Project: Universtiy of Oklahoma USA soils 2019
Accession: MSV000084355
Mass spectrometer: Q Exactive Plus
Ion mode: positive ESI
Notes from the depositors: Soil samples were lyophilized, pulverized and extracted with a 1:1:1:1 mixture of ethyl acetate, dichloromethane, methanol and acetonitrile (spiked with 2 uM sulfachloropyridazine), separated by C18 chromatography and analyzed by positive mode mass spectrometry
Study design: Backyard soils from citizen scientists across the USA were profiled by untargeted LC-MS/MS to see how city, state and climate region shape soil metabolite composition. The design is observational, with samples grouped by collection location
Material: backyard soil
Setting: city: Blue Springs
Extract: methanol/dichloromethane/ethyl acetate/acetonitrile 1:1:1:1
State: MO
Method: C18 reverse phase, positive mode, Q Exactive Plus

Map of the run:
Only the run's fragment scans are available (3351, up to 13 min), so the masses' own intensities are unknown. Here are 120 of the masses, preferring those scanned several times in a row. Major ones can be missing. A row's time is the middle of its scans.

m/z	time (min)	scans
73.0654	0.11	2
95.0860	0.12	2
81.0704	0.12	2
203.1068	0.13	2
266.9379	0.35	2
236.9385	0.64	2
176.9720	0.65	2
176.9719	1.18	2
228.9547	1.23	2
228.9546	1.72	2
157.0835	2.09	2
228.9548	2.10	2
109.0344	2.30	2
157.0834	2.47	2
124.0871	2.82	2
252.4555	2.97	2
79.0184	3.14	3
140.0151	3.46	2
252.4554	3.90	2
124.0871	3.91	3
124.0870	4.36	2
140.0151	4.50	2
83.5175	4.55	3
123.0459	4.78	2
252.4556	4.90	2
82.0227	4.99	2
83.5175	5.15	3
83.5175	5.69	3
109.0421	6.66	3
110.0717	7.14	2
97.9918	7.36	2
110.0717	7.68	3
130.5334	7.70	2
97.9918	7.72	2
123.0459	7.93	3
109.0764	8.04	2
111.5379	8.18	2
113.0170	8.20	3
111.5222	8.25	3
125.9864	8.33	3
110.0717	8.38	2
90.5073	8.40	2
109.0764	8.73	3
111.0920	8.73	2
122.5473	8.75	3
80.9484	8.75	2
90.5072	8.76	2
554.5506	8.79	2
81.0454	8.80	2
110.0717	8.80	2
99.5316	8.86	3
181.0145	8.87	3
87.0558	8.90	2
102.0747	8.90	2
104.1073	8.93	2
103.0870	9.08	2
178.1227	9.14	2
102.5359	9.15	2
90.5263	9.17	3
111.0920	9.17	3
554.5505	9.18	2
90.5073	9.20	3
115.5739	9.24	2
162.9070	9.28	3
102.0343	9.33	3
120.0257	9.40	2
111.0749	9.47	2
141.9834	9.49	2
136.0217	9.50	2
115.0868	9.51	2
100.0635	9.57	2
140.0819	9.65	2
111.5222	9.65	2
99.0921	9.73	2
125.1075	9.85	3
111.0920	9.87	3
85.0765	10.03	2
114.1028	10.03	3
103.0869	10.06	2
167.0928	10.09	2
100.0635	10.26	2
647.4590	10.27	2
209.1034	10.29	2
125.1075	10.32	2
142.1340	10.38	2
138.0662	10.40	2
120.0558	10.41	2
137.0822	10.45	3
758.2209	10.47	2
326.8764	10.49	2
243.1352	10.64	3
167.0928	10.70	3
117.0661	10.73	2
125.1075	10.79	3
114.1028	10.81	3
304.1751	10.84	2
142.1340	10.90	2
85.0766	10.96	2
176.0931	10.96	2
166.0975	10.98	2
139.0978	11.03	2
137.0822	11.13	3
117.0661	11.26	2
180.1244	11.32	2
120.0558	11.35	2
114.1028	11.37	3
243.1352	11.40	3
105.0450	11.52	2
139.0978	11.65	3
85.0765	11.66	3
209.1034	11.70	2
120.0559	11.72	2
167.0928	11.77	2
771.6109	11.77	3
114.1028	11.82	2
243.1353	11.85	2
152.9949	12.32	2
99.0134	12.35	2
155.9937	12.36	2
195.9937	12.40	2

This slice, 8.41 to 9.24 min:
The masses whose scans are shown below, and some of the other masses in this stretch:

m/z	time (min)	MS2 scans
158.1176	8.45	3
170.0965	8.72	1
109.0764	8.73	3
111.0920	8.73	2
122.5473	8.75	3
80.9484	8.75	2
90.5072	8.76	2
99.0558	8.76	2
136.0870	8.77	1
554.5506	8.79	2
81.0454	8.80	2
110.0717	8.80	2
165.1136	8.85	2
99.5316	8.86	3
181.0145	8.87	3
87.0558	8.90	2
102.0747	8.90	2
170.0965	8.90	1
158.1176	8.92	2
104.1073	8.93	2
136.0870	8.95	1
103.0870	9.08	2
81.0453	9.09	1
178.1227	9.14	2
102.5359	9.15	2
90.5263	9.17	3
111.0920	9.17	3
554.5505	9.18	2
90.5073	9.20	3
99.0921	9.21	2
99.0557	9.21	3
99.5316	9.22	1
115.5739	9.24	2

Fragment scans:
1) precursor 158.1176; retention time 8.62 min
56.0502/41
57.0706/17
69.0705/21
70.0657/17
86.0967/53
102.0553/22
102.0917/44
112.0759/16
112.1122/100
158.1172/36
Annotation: Ion C8H16NO2+, likely [M+H]+ of C8H15NO2; structure open. Estimated probability 0.86.
Peak assignments: m/z 56.0502 C3H6N+; m/z 57.0706 C4H9+; m/z 69.0705 C5H9+; m/z 70.0657 C4H8N+; m/z 86.0967 C5H12N+; m/z 102.0553 C4H8NO2+; m/z 102.0917 C5H12NO+; m/z 112.0759 C6H10NO+; m/z 112.1122 C7H14N+; m/z 158.1172 C8H16NO2+ precursor
Structure candidates for C8H15NO2 [M+H]+, most likely first: 2-(ethenylamino)-4-methylpentanoic acid, C=CNC(CC(C)C)C(=O)O (0.13); 2-methyl-4-(2-methylpropyl)-1,3-oxazolidin-5-one, CC(C)CC1NC(C)OC1=O (0.04); none of these (0.83)

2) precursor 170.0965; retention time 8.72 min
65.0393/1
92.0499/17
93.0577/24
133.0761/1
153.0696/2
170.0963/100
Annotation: The ion is C12H12N+. Estimated probability 1.00. Class: Benzene and substituted derivatives.
Peak assignments: m/z 92.0499 C6H6N+; m/z 93.0577 C6H7N+•; m/z 153.0696 C12H9+; m/z 170.0963 C12H12N+ precursor

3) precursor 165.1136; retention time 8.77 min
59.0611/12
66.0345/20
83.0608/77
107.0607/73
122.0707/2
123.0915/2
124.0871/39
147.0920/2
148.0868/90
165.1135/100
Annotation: The ion is C8H13N4+. Estimated probability 1.00.
Peak assignments: m/z 59.0611 C2H7N2+; m/z 66.0345 C4H4N+; m/z 83.0608 C4H7N2+; m/z 107.0607 C6H7N2+; m/z 124.0871 C6H10N3+; m/z 148.0868 C8H10N3+; m/z 165.1135 C8H13N4+ precursor

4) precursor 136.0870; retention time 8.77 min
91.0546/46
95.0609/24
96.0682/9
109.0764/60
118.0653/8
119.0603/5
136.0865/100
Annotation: The ion is C7H10N3+. Estimated probability 1.00.
Peak assignments: m/z 95.0609 C5H7N2+; m/z 109.0764 C6H9N2+; m/z 119.0603 C7H7N2+; m/z 136.0865 C7H10N3+ precursor

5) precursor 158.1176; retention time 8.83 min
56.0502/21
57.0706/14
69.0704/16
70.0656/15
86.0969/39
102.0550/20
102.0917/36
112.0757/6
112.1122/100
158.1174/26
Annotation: Ion C8H16NO2+, likely [M+H]+ of C8H15NO2; structure open. Estimated probability 0.86.
Peak assignments: m/z 56.0502 C3H6N+; m/z 57.0706 C4H9+; m/z 69.0704 C5H9+; m/z 70.0656 C4H8N+; m/z 86.0969 C5H12N+; m/z 102.0550 C4H8NO2+; m/z 102.0917 C5H12NO+; m/z 112.0757 C6H10NO+; m/z 112.1122 C7H14N+; m/z 158.1174 C8H16NO2+ precursor
Structure candidates for C8H15NO2 [M+H]+, most likely first: 2-(ethenylamino)-4-methylpentanoic acid, C=CNC(CC(C)C)C(=O)O (0.13); 2-methyl-4-(2-methylpropyl)-1,3-oxazolidin-5-one, CC(C)CC1NC(C)OC1=O (0.04); none of these (0.83)

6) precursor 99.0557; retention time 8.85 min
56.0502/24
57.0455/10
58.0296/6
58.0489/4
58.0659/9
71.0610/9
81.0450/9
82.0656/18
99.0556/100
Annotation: Ion C4H7N2O+, likely [M+H]+ of C4H6N2O; structure open. Estimated probability 0.90.
Peak assignments: m/z 56.0502 C3H6N+; m/z 57.0455 C2H5N2+; m/z 58.0296 C2H4NO+; m/z 71.0610 C3H7N2+; m/z 81.0450 C4H5N2+; m/z 99.0556 C4H7N2O+ precursor

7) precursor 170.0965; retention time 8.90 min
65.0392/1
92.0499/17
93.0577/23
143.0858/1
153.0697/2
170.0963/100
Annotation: The ion is C12H12N+. Estimated probability 1.00. Class: Benzene and substituted derivatives.
Peak assignments: m/z 92.0499 C6H6N+; m/z 93.0577 C6H7N+•; m/z 153.0697 C12H9+; m/z 170.0963 C12H12N+ precursor

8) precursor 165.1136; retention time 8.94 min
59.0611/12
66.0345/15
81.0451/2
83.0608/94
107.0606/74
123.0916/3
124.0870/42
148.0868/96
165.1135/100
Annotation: The ion is C8H13N4+. Estimated probability 1.00.
Peak assignments: m/z 59.0611 C2H7N2+; m/z 66.0345 C4H4N+; m/z 83.0608 C4H7N2+; m/z 107.0606 C6H7N2+; m/z 124.0870 C6H10N3+; m/z 148.0868 C8H10N3+; m/z 165.1135 C8H13N4+ precursor

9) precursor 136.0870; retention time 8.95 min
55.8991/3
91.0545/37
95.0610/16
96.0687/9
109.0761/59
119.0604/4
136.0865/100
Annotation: The ion is C7H10N3+. Estimated probability 1.00.
Peak assignments: m/z 95.0610 C5H7N2+; m/z 109.0761 C6H9N2+; m/z 119.0604 C7H7N2+; m/z 136.0865 C7H10N3+ precursor

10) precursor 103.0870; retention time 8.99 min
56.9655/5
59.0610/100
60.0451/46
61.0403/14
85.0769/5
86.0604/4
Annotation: Ion C4H11N2O+, likely [M+H]+ of C4H10N2O; structure open. Estimated probability 0.84.
Peak assignments: m/z 59.0610 C2H7N2+; m/z 60.0451 C2H6NO+; m/z 85.0769 C4H9N2+
Structure candidates for C4H10N2O [M+H]+, most likely first: 2,5-dimethyl-1,3,4-oxadiazolidine, CC1NNC(C)O1 (0.07); N',N'-dimethylacetohydrazide, CC(=O)NN(C)C (0.04); none of these (0.89)

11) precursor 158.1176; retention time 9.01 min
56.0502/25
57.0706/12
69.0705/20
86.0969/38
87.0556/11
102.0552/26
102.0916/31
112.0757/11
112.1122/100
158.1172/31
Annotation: Ion C8H16NO2+, likely [M+H]+ of C8H15NO2; structure open. Estimated probability 0.86.
Peak assignments: m/z 56.0502 C3H6N+; m/z 57.0706 C4H9+; m/z 69.0705 C5H9+; m/z 86.0969 C5H12N+; m/z 102.0552 C4H8NO2+; m/z 102.0916 C5H12NO+; m/z 112.0757 C6H10NO+; m/z 112.1122 C7H14N+; m/z 158.1172 C8H16NO2+ precursor
Structure candidates for C8H15NO2 [M+H]+, most likely first: 2-(ethenylamino)-4-methylpentanoic acid, C=CNC(CC(C)C)C(=O)O (0.13); 2-methyl-4-(2-methylpropyl)-1,3-oxazolidin-5-one, CC(C)CC1NC(C)OC1=O (0.04); none of these (0.83)

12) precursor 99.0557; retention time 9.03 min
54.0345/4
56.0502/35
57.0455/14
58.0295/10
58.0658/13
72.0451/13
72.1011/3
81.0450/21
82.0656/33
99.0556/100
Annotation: The ion is C4H7N2O+. Estimated probability 1.00.
Peak assignments: m/z 54.0345 C3H4N+; m/z 56.0502 C3H6N+; m/z 57.0455 C2H5N2+; m/z 58.0295 C2H4NO+; m/z 72.0451 C3H6NO+; m/z 81.0450 C4H5N2+; m/z 99.0556 C4H7N2O+ precursor

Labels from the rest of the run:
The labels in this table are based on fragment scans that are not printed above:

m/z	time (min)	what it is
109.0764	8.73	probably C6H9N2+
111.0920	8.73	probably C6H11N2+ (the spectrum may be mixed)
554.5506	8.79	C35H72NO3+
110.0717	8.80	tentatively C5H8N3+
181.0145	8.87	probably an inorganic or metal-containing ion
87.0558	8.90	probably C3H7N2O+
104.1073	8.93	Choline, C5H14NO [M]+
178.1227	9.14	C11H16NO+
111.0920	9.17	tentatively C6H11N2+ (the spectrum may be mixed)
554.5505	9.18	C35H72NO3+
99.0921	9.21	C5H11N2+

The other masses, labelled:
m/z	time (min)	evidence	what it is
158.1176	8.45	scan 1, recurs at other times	probably C8H15NO2 [M+H]+ (perhaps background, or a peak's tail)
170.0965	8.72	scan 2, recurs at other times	C12H12N+ (perhaps background, or a peak's tail)
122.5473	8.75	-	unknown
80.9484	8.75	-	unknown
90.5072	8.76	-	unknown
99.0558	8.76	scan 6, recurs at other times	probably C4H6N2O [M+H]+ (perhaps background, or a peak's tail)
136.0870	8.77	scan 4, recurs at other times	C7H10N3+ (perhaps background, or a peak's tail)
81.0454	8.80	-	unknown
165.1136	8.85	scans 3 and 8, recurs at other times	C8H13N4+ (perhaps background, or a peak's tail)
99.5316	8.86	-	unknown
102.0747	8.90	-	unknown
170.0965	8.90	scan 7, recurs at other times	C12H12N+ (perhaps background, or a peak's tail)
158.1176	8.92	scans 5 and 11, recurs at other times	probably C8H15NO2 [M+H]+ (perhaps background, or a peak's tail)
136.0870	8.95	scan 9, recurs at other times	C7H10N3+ (perhaps background, or a peak's tail)
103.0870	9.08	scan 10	probably C4H10N2O [M+H]+
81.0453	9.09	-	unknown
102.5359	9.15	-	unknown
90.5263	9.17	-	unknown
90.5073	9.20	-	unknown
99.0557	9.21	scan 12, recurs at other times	C4H7N2O+ (perhaps background, or a peak's tail)
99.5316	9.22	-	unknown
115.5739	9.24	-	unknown